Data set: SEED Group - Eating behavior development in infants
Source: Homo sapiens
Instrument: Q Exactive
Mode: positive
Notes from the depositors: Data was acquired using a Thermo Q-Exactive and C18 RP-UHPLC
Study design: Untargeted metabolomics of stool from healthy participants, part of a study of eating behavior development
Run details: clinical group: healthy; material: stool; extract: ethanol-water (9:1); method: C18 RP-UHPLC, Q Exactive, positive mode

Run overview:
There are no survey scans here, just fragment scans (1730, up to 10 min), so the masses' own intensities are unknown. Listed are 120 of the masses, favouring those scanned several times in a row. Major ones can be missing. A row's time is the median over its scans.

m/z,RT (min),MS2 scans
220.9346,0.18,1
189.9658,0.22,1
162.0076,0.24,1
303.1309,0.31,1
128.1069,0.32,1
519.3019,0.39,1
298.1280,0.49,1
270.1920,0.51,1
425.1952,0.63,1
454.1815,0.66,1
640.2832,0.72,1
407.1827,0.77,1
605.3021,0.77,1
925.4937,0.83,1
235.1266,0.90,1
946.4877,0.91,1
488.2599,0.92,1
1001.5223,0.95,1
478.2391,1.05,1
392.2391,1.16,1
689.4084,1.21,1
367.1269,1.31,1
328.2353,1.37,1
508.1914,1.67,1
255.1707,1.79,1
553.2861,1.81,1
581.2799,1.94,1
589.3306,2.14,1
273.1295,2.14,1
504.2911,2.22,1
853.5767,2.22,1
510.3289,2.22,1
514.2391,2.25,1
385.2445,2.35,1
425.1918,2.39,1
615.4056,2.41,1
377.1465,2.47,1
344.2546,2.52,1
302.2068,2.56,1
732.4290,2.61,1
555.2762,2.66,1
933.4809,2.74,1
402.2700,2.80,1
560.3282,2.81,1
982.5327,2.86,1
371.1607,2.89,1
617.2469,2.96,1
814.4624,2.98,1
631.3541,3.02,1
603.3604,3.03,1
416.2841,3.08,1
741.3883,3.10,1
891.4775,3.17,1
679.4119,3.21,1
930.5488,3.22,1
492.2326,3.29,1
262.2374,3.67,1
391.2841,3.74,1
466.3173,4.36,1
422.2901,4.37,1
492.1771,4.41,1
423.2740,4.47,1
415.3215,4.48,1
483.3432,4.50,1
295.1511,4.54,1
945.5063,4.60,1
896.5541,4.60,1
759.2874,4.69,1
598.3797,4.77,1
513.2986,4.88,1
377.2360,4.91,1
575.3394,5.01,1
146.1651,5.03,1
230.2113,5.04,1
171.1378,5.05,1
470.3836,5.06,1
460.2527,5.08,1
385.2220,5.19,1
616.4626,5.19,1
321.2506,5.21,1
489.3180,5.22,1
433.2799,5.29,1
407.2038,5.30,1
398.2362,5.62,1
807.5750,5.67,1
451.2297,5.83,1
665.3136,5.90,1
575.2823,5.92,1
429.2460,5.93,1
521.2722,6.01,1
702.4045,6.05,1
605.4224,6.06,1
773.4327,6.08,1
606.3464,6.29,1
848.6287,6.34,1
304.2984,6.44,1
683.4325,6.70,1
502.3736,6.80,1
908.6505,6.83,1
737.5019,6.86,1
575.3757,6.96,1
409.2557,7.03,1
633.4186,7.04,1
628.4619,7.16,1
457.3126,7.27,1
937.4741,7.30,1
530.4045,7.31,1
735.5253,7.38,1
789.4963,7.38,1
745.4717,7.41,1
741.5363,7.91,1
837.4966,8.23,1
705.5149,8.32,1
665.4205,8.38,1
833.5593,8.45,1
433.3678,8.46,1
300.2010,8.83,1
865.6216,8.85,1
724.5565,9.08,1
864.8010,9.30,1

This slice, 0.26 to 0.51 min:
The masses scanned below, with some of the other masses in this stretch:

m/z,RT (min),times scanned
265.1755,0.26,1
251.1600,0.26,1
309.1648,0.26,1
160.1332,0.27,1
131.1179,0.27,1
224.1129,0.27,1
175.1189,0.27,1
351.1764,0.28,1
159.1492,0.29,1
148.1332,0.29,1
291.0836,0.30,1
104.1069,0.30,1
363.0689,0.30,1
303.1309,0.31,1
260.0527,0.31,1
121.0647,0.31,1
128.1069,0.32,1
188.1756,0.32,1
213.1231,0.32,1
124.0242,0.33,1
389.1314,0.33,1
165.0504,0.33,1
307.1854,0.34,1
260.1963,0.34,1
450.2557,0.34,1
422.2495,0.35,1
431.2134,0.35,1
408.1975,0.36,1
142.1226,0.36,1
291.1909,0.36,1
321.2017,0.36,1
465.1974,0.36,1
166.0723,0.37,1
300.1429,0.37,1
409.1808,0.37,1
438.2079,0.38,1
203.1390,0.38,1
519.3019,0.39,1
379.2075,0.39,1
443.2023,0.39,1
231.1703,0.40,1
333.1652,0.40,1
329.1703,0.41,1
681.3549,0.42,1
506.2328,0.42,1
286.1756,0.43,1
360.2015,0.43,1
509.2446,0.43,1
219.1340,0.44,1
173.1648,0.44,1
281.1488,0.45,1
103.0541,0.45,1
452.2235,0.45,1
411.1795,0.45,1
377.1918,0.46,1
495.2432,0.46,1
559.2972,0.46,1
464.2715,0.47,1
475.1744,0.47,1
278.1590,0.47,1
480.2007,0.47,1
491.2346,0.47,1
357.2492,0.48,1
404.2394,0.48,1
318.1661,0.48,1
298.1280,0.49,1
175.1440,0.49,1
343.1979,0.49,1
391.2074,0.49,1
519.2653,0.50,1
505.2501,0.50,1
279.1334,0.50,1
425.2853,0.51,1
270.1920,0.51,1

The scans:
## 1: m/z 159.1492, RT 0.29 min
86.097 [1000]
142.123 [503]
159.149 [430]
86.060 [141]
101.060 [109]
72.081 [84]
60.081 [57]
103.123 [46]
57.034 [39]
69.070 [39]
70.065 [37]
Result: Level 2: C3:0 Cadaverine | C8H18N2O | [M+H]+ | NCCCCCNC(=O)CC.
Peak formulas, by exact mass:
159.149 precursor
142.123 C8H16NO+ (loss of NH3)
103.123 C5H15N2+ (*NCCCCCN)
86.097 C5H12N+ (*CCCCCN)
86.060 C4H8NO+ (*CNC(=O)CC)
72.081 C4H10N+ (*CCCCN)
70.065 C4H8N+ (loss of C4H11NO)
69.070 C5H9+ (loss of C3H10N2O)
60.081 C3H10N+ (loss of C5H9NO)
57.034 C3H5O+

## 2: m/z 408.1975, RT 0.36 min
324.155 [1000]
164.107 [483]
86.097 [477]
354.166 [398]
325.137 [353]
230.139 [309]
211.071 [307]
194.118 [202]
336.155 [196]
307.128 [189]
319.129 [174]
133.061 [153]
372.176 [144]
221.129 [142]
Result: Likely formula C16H29N3O9 ([M+H]+, ion C16H30N3O9+). Likely class: Carboxylic acids and derivatives.
Ranked candidates for C16H29N3O9 [M+H]+:
CCC(C)C(NCC1(O)OCC(O)C(O)C1O)C(=O)NC(CC(N)=O)C(=O)O (10%)
CC(C)CC(NCC(=O)C(O)C(O)C(O)CO)C(=O)NC(CC(N)=O)C(=O)O (in silico) (7%)
not listed (83%)
Peak formulas, by exact mass:
372.176 C16H26N3O7+ (loss of 2 H2O)
354.166 C16H24N3O6+ (loss of 3 H2O)
336.155 C16H22N3O5+
324.155 C15H22N3O5+
319.129 C16H19N2O5+
307.128 C15H19N2O5+
230.139 C11H20NO4+
221.129 C12H17N2O2+
211.071 C9H11N2O4+
194.118 C11H16NO2+
164.107 C10H14NO+
133.061 C4H9N2O3+
86.097 C5H12N+

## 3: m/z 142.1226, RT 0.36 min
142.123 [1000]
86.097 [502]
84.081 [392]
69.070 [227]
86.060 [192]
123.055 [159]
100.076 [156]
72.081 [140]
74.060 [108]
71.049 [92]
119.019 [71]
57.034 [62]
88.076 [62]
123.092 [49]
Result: Elutes with scan 1, and the two masses fit one molecule, C8H18N2O, as [M+H]+ there and [M+H-NH3]+ here. That would make the ion C8H16NO+.
Peak formulas, by exact mass:
142.123 precursor
100.076 C5H10NO+ (loss of C3H6)
88.076 C4H10NO+ (loss of C4H6)
86.097 C5H12N+ (loss of C3H4O)
86.060 C4H8NO+ (loss of C4H8)
84.081 C5H10N+ (loss of C3H6O)
74.060 C3H8NO+ (loss of C5H8)
72.081 C4H10N+ (loss of C4H6O)
71.049 C4H7O+ (loss of C4H9N)
69.070 C5H9+ (loss of C3H7NO)
57.034 C3H5O+ (loss of C5H11N)

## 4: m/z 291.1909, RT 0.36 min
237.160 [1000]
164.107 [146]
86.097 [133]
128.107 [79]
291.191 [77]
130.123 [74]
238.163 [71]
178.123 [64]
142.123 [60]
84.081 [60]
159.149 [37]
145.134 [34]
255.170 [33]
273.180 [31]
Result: Ion formula probably C13H27N2O5+.
Ranked candidates for C13H26N2O5 [M+H]+:
CCC(=O)NCCCCCNCC(=O)C(O)C(O)CO (in silico) (13%)
not listed (87%)
Peak formulas, by exact mass:
291.191 precursor
237.160 C13H21N2O2+ (loss of 3 H2O)
178.123 C11H16NO+
164.107 C10H14NO+
142.123 C8H16NO+
130.123 C7H16NO+
128.107 C7H14NO+
86.097 C5H12N+
84.081 C5H10N+

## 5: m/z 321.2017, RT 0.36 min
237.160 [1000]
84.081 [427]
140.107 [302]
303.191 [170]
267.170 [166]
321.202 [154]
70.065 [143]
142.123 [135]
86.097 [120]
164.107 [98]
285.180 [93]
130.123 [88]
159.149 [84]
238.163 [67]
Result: Likely formula C14H28N2O6 ([M+H]+, ion C14H29N2O6+).
Ranked candidates for C14H28N2O6 [M+H]+:
CCC(=O)NCCCCCNCC(=O)C(O)C(O)C(O)CO (in silico) (20%)
not listed (80%)
Peak formulas, by exact mass:
321.202 precursor
303.191 C14H27N2O5+ (loss of H2O)
285.180 C14H25N2O4+ (loss of 2 H2O)
267.170 C14H23N2O3+ (loss of 3 H2O)
237.160 C13H21N2O2+
164.107 C10H14NO+
159.149 C8H19N2O+
142.123 C8H16NO+
140.107 C8H14NO+
130.123 C7H16NO+
86.097 C5H12N+
84.081 C5H10N+
70.065 C4H8N+

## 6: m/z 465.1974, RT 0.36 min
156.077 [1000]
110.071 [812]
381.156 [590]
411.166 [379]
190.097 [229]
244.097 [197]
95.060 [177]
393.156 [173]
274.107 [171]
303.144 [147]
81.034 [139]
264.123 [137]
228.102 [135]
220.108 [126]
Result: Likely formula C21H28N4O8 ([M+H]+, ion C21H29N4O8+). Likely class: Carboxylic acids and derivatives.
Ranked candidates for C21H28N4O8 [M+H]+:
O=C(O)C(Cc1cnc[nH]1)NC(=O)C(Cc1ccccc1)NCC(=O)C(O)C(O)C(O)CO (in silico) (13%)
not listed (87%)
Peak formulas, by exact mass:
411.166 C21H23N4O5+ (loss of 3 H2O)
274.107 C15H16NO4+
264.123 C14H18NO4+
244.097 C14H14NO3+
228.102 C14H14NO2+
220.108 C11H14N3O2+
190.097 C10H12N3O+
156.077 C6H10N3O2+
110.071 C5H8N3+
95.060 C5H7N2+
81.034 C5H5O+

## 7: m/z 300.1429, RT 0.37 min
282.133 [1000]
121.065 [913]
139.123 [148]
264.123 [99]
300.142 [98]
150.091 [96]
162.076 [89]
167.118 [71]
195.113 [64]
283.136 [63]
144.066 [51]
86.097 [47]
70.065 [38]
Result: Likely formula C14H21NO6 ([M+H]+, ion C14H22NO6+).
Ranked candidates for C14H21NO6 [M+H]+:
Oc1ccc(CCNCC2(O)OCC(O)C(O)C2O)cc1 (in silico) (6%)
OCC1OC(O)(CNCCc2ccc(O)cc2)C(O)C1O (in silico) (5%)
not listed (89%)
Peak formulas, by exact mass:
300.142 precursor
282.133 C14H20NO5+ (loss of H2O)
264.123 C14H18NO4+ (loss of 2 H2O)
162.076 C6H12NO4+
150.091 C9H12NO+
144.066 C6H10NO3+
121.065 C8H9O+
86.097 C5H12N+

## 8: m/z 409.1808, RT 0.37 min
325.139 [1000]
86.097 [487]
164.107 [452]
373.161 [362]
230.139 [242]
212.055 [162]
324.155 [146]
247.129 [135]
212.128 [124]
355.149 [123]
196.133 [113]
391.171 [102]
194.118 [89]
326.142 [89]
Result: Likely formula C16H28N2O10 ([M+H]+, ion C16H29N2O10+). Likely class: Carboxylic acids and derivatives.
Ranked candidates for C16H28N2O10 [M+H]+:
N-(1-deoxyfructos-1-yl)-isoleucyl-aspartate, CCC(C)C(NCC1(O)OCC(O)C(O)C1O)C(=O)NC(CC(=O)O)C(=O)O (24%)
CC(C)CC(NCC(=O)C(O)C(O)C(O)CO)C(=O)NC(CC(=O)O)C(=O)O (in silico) (4%)
not listed (72%)
Peak formulas, by exact mass:
391.171 C16H27N2O9+ (loss of H2O)
373.161 C16H25N2O8+ (loss of 2 H2O)
355.149 C16H23N2O7+ (loss of 3 H2O)
325.139 C15H21N2O6+
247.129 C10H19N2O5+
230.139 C11H20NO4+
212.128 C11H18NO3+
212.055 C9H10NO5+
196.133 C11H18NO2+
194.118 C11H16NO2+
164.107 C10H14NO+
86.097 C5H12N+

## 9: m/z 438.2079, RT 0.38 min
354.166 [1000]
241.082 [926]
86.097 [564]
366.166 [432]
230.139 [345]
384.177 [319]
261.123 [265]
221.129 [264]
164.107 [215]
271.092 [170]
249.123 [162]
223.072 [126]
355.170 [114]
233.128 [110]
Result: Likely formula C17H31N3O10 ([M+H]+, ion C17H32N3O10+).
Peak formulas, by exact mass:
384.177 C17H26N3O7+ (loss of 3 H2O)
366.166 C17H24N3O6+
354.166 C16H24N3O6+
261.123 C14H17N2O3+
233.128 C13H17N2O2+
230.139 C11H20NO4+
223.072 C10H11N2O4+
221.129 C12H17N2O2+
164.107 C10H14NO+
86.097 C5H12N+

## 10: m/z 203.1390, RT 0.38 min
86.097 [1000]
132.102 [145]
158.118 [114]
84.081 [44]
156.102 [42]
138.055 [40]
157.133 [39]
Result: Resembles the [M+H]+ spectrum of Gly-Leu (CC(C)CC(NC(=O)CN)C(=O)O, m/z 189.1234); the precursor differs by +CH2. That gives C9H18N2O3 ([M+H]+). Probably one more CH2 (methylated form or homolog); the site is not known. Treat the relationship as a lead only.
Peak formulas, by exact mass:
158.118 C8H16NO2+ (loss of CH3NO)
157.133 C8H17N2O+ (loss of CH2O2)
132.102 C6H14NO2+ (loss of C3H5NO)
86.097 C5H12N+
84.081 C5H10N+

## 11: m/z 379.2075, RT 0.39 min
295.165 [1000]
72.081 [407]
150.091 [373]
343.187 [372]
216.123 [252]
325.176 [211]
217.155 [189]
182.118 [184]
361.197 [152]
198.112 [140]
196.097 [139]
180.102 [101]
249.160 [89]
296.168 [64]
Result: Likely formula C16H30N2O8 ([M+H]+, ion C16H31N2O8+). Likely class: Carboxylic acids and derivatives.
Ranked candidates for C16H30N2O8 [M+H]+:
CC(C)C(NC(=O)C(NCC(=O)C(O)C(O)C(O)CO)C(C)C)C(=O)O (in silico) (12%)
CC(C)C(NC(=O)C(NCC1(O)OC(CO)C(O)C1O)C(C)C)C(=O)O (in silico) (4%)
not listed (84%)
Peak formulas, by exact mass:
361.197 C16H29N2O7+ (loss of H2O)
343.187 C16H27N2O6+ (loss of 2 H2O)
325.176 C16H25N2O5+ (loss of 3 H2O)
295.165 C15H23N2O4+
249.160 C14H21N2O2+
217.155 C10H21N2O3+
216.123 C10H18NO4+
198.112 C10H16NO3+
196.097 C10H14NO3+
182.118 C10H16NO2+
180.102 C10H14NO2+
150.091 C9H12NO+
72.081 C4H10N+

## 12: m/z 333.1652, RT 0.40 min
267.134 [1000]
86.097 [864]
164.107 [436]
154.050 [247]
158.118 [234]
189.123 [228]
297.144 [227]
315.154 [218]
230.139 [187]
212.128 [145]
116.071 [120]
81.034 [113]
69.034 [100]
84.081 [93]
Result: Ion formula C14H25N2O7+; adduct and structure open. Likely class: Carboxylic acids and derivatives.
Peak formulas, by exact mass:
315.154 C14H23N2O6+ (loss of H2O)
297.144 C14H21N2O5+ (loss of 2 H2O)
267.134 C13H19N2O4+
230.139 C11H20NO4+
212.128 C11H18NO3+
189.123 C8H17N2O3+
164.107 C10H14NO+
158.118 C8H16NO2+
154.050 C7H8NO3+
116.071 C5H10NO2+
86.097 C5H12N+
84.081 C5H10N+
81.034 C5H5O+
69.034 C4H5O+

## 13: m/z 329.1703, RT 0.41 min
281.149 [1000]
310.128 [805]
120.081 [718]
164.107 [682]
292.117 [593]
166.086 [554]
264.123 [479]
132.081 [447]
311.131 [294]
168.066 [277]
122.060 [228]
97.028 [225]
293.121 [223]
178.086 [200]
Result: Ion formula probably C15H25N2O6+.
Peak formulas, by exact mass:
281.149 C14H21N2O4+ (loss of CH4O2)
264.123 C14H18NO4+
178.086 C10H12NO2+
168.066 C8H10NO3+
166.086 C9H12NO2+
164.107 C10H14NO+
132.081 C9H10N+
122.060 C7H8NO+
120.081 C8H10N+
97.028 C5H5O2+

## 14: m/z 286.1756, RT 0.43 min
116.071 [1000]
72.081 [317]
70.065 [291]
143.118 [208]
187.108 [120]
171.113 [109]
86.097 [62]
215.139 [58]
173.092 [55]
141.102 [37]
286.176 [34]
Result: [M+H]+ of C13H23N3O4; a weak lead is Ala-Val-Pro, CC(N)C(=O)NC(C(=O)N1CCCC1C(=O)O)C(C)C or something close to it. Likely class: Carboxylic acids and derivatives.
Ranked candidates for C13H23N3O4 [M+H]+:
Ala-Val-Pro, CC(N)C(=O)NC(C(=O)N1CCCC1C(=O)O)C(C)C (32%)
Val-Ala-Pro, CC(NC(=O)C(N)C(C)C)C(=O)N1CCCC1C(=O)O (4%)
CC(C)CC(N)C(=O)NCC(=O)N1CCCC1C(=O)O (4%)
not listed (60%)
Peak formulas, by exact mass:
286.176 precursor
215.139 C10H19N2O3+ (loss of C3H5NO)
187.108 C8H15N2O3+ (loss of C5H9NO)
173.092 C7H13N2O3+
171.113 C8H15N2O2+
143.118 C7H15N2O+
116.071 C5H10NO2+
86.097 C5H12N+
72.081 C4H10N+
70.065 C4H8N+

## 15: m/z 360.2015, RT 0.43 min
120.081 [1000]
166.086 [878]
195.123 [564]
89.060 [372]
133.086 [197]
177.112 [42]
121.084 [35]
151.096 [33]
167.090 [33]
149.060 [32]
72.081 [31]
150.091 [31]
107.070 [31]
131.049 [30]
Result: Candidate ion formulas, none certain: C17H30NO7+ 0.70. Under C17H30NO7+: peaks explained: 195.123 C8H19O5+, 177.112 C8H17O4+, 166.086 C9H12NO2+, 89.060 C4H9O2+. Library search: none.

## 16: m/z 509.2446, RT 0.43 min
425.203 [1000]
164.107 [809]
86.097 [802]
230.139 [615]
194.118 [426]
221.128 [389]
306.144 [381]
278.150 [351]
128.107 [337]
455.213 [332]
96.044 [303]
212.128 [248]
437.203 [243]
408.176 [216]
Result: Likely formula C20H36N4O11 ([M+H]+, ion C20H37N4O11+).
Ranked candidates for C20H36N4O11 [M+H]+:
CC(C)CC(NCC(=O)C(O)C(O)C(O)CO)C(=O)NC(CC(N)=O)C(=O)NC(C(=O)O)C(C)O (in silico) (11%)
not listed (89%)
Peak formulas, by exact mass:
455.213 C20H31N4O8+ (loss of 3 H2O)
408.176 C19H26N3O7+
278.150 C14H20N3O3+
230.139 C11H20NO4+
221.128 C12H17N2O2+
212.128 C11H18NO3+
194.118 C11H16NO2+
164.107 C10H14NO+
128.107 C7H14NO+
96.044 C5H6NO+
86.097 C5H12N+

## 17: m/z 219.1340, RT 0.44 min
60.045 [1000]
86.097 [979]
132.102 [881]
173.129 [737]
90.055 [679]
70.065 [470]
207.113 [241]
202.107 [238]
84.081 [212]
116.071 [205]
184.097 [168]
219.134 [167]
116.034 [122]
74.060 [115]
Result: Formula C9H18N2O4, ion [M+H]+. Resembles Serylleucine (CC(C)CC(NC(=O)C(N)CO)C(=O)O) but not peak for peak; possibly an isomer. The spectrum does not separate it from Ser-Ile (CCC(C)C(NC(=O)C(N)CO)C(=O)O). Belongs to Carboxylic acids and derivatives.
Peak formulas, by exact mass:
219.134 precursor
202.107 C9H16NO4+ (loss of NH3)
184.097 C9H14NO3+ (loss of H2O + NH3)
173.129 C8H17N2O2+ (loss of CH2O2)
132.102 C6H14NO2+ (loss of C3H5NO2)
90.055 C3H8NO2+
86.097 C5H12N+
70.065 C4H8N+
60.045 C2H6NO+

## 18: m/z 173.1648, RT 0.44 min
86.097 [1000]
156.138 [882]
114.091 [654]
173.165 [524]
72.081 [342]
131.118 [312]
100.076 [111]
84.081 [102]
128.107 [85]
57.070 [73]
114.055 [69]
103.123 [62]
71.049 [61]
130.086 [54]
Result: Likely formula C9H20N2O ([M+H]+, ion C9H21N2O+). Likely class: Carboximidic acids and derivatives.
Ranked candidates for C9H20N2O [M+H]+:
N-(5-aminopentyl)butanamide, CCCC(=O)NCCCCCN (in silico) (10%)
N-(5-aminopentyl)-2-methylpropanamide, CC(C)C(=O)NCCCCCN (9%)
not listed (81%)
Peak formulas, by exact mass:
173.165 precursor
156.138 C9H18NO+ (loss of NH3)
131.118 C6H15N2O+ (loss of C3H6)
128.107 C7H14NO+ (loss of C2H7N)
114.091 C6H12NO+ (loss of C3H9N)
103.123 C5H15N2+ (loss of C4H6O)
100.076 C5H10NO+ (loss of C4H11N)
86.097 C5H12N+ (loss of C4H9NO)
84.081 C5H10N+ (loss of C4H11NO)
72.081 C4H10N+
71.049 C4H7O+
57.070 C4H9+

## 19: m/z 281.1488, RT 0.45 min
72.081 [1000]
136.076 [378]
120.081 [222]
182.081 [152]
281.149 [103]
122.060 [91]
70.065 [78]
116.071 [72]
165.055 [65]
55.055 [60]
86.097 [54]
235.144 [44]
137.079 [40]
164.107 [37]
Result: Formula C14H20N2O4, ion [M+H]+. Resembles Val-Tyr (CC(C)C(N)C(=O)NC(Cc1ccc(O)cc1)C(=O)O) but not peak for peak; possibly an isomer. Compound class: Organic acids and derivatives / Carboxylic acids and derivatives.
Peak formulas, by exact mass:
281.149 precursor
235.144 C13H19N2O2+ (loss of CH2O2)
182.081 C9H12NO3+ (loss of C5H9NO)
165.055 C9H9O3+
136.076 C8H10NO+
72.081 C4H10N+
55.055 C4H7+

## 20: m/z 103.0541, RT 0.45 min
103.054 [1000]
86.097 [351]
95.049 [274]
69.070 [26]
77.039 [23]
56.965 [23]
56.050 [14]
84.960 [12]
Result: Low-mass fragments fit 77.039 C6H5+. Formula: undetermined. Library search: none.

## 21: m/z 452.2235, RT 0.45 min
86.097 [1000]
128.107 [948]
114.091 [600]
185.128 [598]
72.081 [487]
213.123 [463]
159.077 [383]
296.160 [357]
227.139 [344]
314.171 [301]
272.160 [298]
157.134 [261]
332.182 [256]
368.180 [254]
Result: Likely formula C18H33N3O10 ([M+H]+, ion C18H34N3O10+).
Peak formulas, by exact mass:
368.180 C17H26N3O6+
332.182 C14H26N3O6+
314.171 C14H24N3O5+
272.160 C12H22N3O4+
227.139 C11H19N2O3+
213.123 C10H17N2O3+
185.128 C9H17N2O2+
159.077 C6H11N2O3+
157.134 C8H17N2O+
128.107 C7H14NO+
114.091 C6H12NO+
86.097 C5H12N+
72.081 C4H10N+

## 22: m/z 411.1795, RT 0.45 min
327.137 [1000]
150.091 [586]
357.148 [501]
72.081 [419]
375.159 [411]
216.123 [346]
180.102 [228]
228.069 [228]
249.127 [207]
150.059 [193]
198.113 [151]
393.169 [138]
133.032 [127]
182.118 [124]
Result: Likely formula C16H30N2O8S ([M+H]+, ion C16H31N2O8S+). Likely class: Carboxylic acids and derivatives.
Ranked candidates for C16H30N2O8S [M+H]+:
CSCCC(NC(=O)C(NCC(=O)C(O)C(O)C(O)CO)C(C)C)C(=O)O (in silico) (9%)
CSCCC(NC(=O)C(NCC1(O)OCC(O)C(O)C1O)C(C)C)C(=O)O (in silico) (4%)
not listed (87%)
Peak formulas, by exact mass:
393.169 C16H29N2O7S+ (loss of H2O)
375.159 C16H27N2O6S+ (loss of 2 H2O)
357.148 C16H25N2O5S+ (loss of 3 H2O)
327.137 C15H23N2O4S+
249.127 C10H21N2O3S+
216.123 C10H18NO4+
198.113 C10H16NO3+
182.118 C10H16NO2+
180.102 C10H14NO2+
150.091 C9H12NO+
150.059 C5H12NO2S+
133.032 C5H9O2S+
72.081 C4H10N+

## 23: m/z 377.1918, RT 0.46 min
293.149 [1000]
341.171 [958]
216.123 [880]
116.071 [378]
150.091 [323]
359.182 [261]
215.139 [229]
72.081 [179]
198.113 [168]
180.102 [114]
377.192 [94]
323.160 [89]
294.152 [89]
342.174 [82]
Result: Likely formula C16H28N2O8 ([M+H]+, ion C16H29N2O8+). Likely class: Carboxylic acids and derivatives.
Ranked candidates for C16H28N2O8 [M+H]+:
CC(C)C(NCC(=O)C(O)C(O)C(O)CO)C(=O)N1CCCC1C(=O)O (in silico) (9%)
CC(C)C(NCC1(O)OC(CO)C(O)C1O)C(=O)N1CCCC1C(=O)O (in silico) (5%)
not listed (86%)
Peak formulas, by exact mass:
377.192 precursor
359.182 C16H27N2O7+ (loss of H2O)
341.171 C16H25N2O6+ (loss of 2 H2O)
323.160 C16H23N2O5+ (loss of 3 H2O)
293.149 C15H21N2O4+
216.123 C10H18NO4+
215.139 C10H19N2O3+
198.113 C10H16NO3+
180.102 C10H14NO2+
150.091 C9H12NO+
116.071 C5H10NO2+
72.081 C4H10N+

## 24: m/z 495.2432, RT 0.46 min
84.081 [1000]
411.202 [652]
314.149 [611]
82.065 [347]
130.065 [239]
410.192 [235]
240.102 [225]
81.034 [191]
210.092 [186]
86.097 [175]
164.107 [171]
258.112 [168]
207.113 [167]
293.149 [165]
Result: Ion formula probably C23H35N4O8+. A better scan would help confirm this.
Peak formulas, by exact mass:
410.192 C19H28N3O7+ (loss of C4H7NO)
314.149 C17H20N3O3+
293.149 C15H21N2O4+
258.112 C15H16NO3+
240.102 C15H14NO2+
210.092 C14H12NO+
207.113 C11H15N2O2+
164.107 C10H14NO+
130.065 C9H8N+
86.097 C5H12N+
84.081 C5H10N+
82.065 C5H8N+
81.034 C5H5O+

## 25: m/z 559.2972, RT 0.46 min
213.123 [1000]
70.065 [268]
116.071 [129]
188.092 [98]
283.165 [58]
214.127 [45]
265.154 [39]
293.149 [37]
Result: Low-mass fragments fit 116.071 C5H10NO2+, 70.065 C4H8N+. Commonly read as 70.065 (proline immonium), though other structures fit. Candidate ion formulas, none certain: C25H43N4O10+ 0.15. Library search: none.

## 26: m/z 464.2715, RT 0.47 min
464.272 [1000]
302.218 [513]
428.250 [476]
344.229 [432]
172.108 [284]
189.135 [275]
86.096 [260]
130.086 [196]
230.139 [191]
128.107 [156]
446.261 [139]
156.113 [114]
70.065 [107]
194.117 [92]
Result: Precursor loses H2O to 446.261, 2 H2O to 428.250, C6H10O5 to 302.218. Low-mass fragments fit 156.113 C7H14N3O+, 130.086 C6H12NO2+, 128.107 C7H14NO+, 86.096 C5H12N+, 70.065 C4H8N+. Commonly read as 86.096 (leucine or isoleucine immonium), 70.065 (proline immonium), though other structures fit. Candidate ion formulas, none certain: C19H38N5O8+ 0.38. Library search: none.

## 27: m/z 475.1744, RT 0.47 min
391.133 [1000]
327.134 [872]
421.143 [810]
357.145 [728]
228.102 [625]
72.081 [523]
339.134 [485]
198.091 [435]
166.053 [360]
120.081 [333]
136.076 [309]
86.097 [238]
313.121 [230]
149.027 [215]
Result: Reads as metal adduct ion.

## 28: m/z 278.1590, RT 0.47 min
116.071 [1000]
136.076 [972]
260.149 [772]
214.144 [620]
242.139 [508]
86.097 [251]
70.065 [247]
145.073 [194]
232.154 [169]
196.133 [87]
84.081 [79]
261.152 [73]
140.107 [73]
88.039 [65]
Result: Likely formula C12H23NO6 ([M+H]+, ion C12H24NO6+).
Peak formulas, by exact mass:
260.149 C12H22NO5+ (loss of H2O)
242.139 C12H20NO4+ (loss of 2 H2O)
232.154 C11H22NO4+ (loss of CH2O2)
214.144 C11H20NO3+ (loss of CH2O2 + H2O)
196.133 C11H18NO2+
140.107 C8H14NO+
136.076 C8H10NO+
116.071 C5H10NO2+
88.039 C3H6NO2+
86.097 C5H12N+
84.081 C5H10N+
70.065 C4H8N+

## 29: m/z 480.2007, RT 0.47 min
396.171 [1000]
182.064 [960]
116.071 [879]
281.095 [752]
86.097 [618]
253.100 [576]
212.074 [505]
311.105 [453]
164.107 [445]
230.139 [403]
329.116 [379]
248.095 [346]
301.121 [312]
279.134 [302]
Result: Low-mass fragments fit 164.107 C10H14NO+, 116.071 C5H10NO2+, 86.097 C5H12N+. Commonly read as 86.097 (leucine or isoleucine immonium), though other structures fit. Formula: undetermined. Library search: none.

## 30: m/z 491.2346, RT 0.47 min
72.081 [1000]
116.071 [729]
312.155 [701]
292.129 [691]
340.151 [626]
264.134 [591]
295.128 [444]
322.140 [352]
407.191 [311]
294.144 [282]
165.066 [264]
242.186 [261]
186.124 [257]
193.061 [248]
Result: Ion formula probably C20H35N4O10+.
Ranked candidates for C20H34N4O10 [M+H]+:
CC(C)C(NC(=O)C(CC(N)=O)NCC(=O)C(O)C(O)C(O)CO)C(=O)N1CCCC1C(=O)O (in silico) (15%)
not listed (85%)
Peak formulas, by exact mass:
340.151 C15H22N3O6+
322.140 C17H22O6+•
312.155 C14H22N3O5+
295.128 C14H19N2O5+
294.144 C14H20N3O4+
264.134 C13H18N3O3+
242.186 C12H24N3O2+
193.061 C9H9N2O3+
186.124 C8H16N3O2+
165.066 C8H9N2O2+
116.071 C5H10NO2+
72.081 C4H10N+

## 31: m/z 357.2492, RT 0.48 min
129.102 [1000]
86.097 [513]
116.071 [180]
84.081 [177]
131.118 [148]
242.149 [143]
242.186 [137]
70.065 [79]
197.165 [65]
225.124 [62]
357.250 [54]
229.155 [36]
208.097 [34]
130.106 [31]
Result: Likely formula C17H32N4O4 ([M+H]+, ion C17H33N4O4+).
Peak formulas, by exact mass:
357.250 precursor
242.186 C12H24N3O2+
242.149 C11H20N3O3+
225.124 C11H17N2O3+
197.165 C11H21N2O+
131.118 C6H15N2O+
129.102 C6H13N2O+
116.071 C5H10NO2+
86.097 C5H12N+
84.081 C5H10N+
70.065 C4H8N+

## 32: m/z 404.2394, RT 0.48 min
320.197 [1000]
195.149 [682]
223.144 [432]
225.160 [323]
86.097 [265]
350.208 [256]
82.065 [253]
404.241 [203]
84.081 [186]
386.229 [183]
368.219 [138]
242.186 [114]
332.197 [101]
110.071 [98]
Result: Likely formula C18H33N3O7 ([M+H]+, ion C18H34N3O7+). Likely class: Carboxylic acids and derivatives.
Peak formulas, by exact mass:
404.241 precursor
386.229 C18H32N3O6+ (loss of H2O)
368.219 C18H30N3O5+ (loss of 2 H2O)
350.208 C18H28N3O4+ (loss of 3 H2O)
332.197 C18H26N3O3+
320.197 C17H26N3O3+
242.186 C12H24N3O2+
225.160 C12H21N2O2+
223.144 C12H19N2O2+
195.149 C11H19N2O+
110.071 C5H8N3+
86.097 C5H12N+
84.081 C5H10N+
82.065 C5H8N+

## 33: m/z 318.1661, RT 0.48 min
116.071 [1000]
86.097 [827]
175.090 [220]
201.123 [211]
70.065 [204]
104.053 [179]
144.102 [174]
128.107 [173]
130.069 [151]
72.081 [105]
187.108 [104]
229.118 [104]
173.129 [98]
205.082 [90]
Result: Likely formula C13H23N3O6 ([M+H]+, ion C13H24N3O6+).
Peak formulas, by exact mass:
229.118 C10H17N2O4+ (loss of C3H7NO2)
205.082 C7H13N2O5+
201.123 C9H17N2O3+
187.108 C8H15N2O3+
173.129 C8H17N2O2+
144.102 C7H14NO2+
128.107 C7H14NO+
116.071 C5H10NO2+
86.097 C5H12N+
72.081 C4H10N+
70.065 C4H8N+

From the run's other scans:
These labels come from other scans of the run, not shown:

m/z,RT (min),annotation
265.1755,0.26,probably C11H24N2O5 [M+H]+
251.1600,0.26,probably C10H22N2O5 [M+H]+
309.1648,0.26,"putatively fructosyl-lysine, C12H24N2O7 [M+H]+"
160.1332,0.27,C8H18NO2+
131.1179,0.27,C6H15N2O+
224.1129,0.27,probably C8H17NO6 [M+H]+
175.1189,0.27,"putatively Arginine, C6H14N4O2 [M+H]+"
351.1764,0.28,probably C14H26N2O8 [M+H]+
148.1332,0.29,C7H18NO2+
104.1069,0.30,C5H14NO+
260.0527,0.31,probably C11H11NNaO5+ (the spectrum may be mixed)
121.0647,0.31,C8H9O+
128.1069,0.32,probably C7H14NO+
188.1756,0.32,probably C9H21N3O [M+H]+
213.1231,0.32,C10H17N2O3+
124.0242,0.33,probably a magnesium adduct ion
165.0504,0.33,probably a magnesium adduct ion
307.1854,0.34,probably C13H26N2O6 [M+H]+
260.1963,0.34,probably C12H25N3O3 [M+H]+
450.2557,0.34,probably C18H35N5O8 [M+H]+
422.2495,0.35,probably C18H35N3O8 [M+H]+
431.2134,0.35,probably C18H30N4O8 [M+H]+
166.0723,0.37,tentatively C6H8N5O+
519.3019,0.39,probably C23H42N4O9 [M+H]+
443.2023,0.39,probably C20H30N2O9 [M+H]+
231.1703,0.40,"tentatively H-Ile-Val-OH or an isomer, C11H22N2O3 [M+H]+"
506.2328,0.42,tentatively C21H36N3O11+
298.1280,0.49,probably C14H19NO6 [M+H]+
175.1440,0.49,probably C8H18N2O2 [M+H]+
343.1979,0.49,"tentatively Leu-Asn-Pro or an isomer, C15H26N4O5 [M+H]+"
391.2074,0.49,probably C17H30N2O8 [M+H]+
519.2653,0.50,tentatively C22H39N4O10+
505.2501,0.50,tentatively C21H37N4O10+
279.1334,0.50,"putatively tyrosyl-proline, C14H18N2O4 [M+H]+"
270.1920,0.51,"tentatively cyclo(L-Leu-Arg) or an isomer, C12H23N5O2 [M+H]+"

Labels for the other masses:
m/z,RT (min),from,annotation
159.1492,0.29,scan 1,"putatively C3:0 Cadaverine, C8H18N2O [M+H]+"
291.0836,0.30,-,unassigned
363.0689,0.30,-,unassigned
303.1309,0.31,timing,probably [M+K]+ of the molecule that gives 265.1755 (C11H24N2O5)
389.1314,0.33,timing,probably [M+K]+ of the molecule that gives 351.1764 (C14H26N2O8)
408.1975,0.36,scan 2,probably C16H29N3O9 [M+H]+
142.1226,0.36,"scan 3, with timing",probably [M+H-NH3]+ of the molecule that gives 159.1492 (putatively C3:0 Cadaverine)
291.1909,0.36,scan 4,tentatively C13H27N2O5+
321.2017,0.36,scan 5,probably C14H28N2O6 [M+H]+
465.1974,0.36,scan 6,probably C21H28N4O8 [M+H]+
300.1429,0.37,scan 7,probably C14H21NO6 [M+H]+
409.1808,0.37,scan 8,probably C16H28N2O10 [M+H]+
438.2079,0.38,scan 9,probably C17H31N3O10 [M+H]+
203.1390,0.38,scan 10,probably C9H18N2O3 [M+H]+
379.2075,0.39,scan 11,probably C16H30N2O8 [M+H]+
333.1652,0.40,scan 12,C14H25N2O7+
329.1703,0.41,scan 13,tentatively C15H25N2O6+
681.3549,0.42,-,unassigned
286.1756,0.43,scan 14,"tentatively Ala-Val-Pro or an isomer, C13H23N3O4 [M+H]+"
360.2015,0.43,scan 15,unassigned
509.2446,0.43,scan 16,probably C20H36N4O11 [M+H]+
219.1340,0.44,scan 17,"tentatively Serylleucine or an isomer, C9H18N2O4 [M+H]+"
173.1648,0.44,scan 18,probably C9H20N2O [M+H]+
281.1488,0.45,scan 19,"tentatively Val-Tyr or an isomer, C14H20N2O4 [M+H]+"
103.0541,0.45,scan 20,unassigned
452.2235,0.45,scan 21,probably C18H33N3O10 [M+H]+
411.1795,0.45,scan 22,probably C16H30N2O8S [M+H]+
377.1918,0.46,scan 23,probably C16H28N2O8 [M+H]+
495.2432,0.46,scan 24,tentatively C23H35N4O8+
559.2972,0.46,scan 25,unassigned
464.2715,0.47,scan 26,unassigned
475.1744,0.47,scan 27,probably a metal adduct ion
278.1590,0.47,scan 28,probably C12H23NO6 [M+H]+
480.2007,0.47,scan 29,unassigned
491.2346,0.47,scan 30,tentatively C20H35N4O10+
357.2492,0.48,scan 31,probably C17H32N4O4 [M+H]+
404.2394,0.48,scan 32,probably C18H33N3O7 [M+H]+
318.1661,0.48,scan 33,probably C13H23N3O6 [M+H]+
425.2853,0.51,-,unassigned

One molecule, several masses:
- At 0.26 min, 2 masses probably come from one molecule, C11H24N2O5: 265.1755 [M+H]+ and 303.1309 [M+K]+.
- At 0.28 min, 2 masses probably come from one molecule, C14H26N2O8: 351.1764 [M+H]+ and 389.1314 [M+K]+.
- At 0.29 min, 2 masses probably come from one molecule, putatively C3:0 Cadaverine (C8H18N2O): 159.1492 [M+H]+ and 142.1226 [M+H-NH3]+.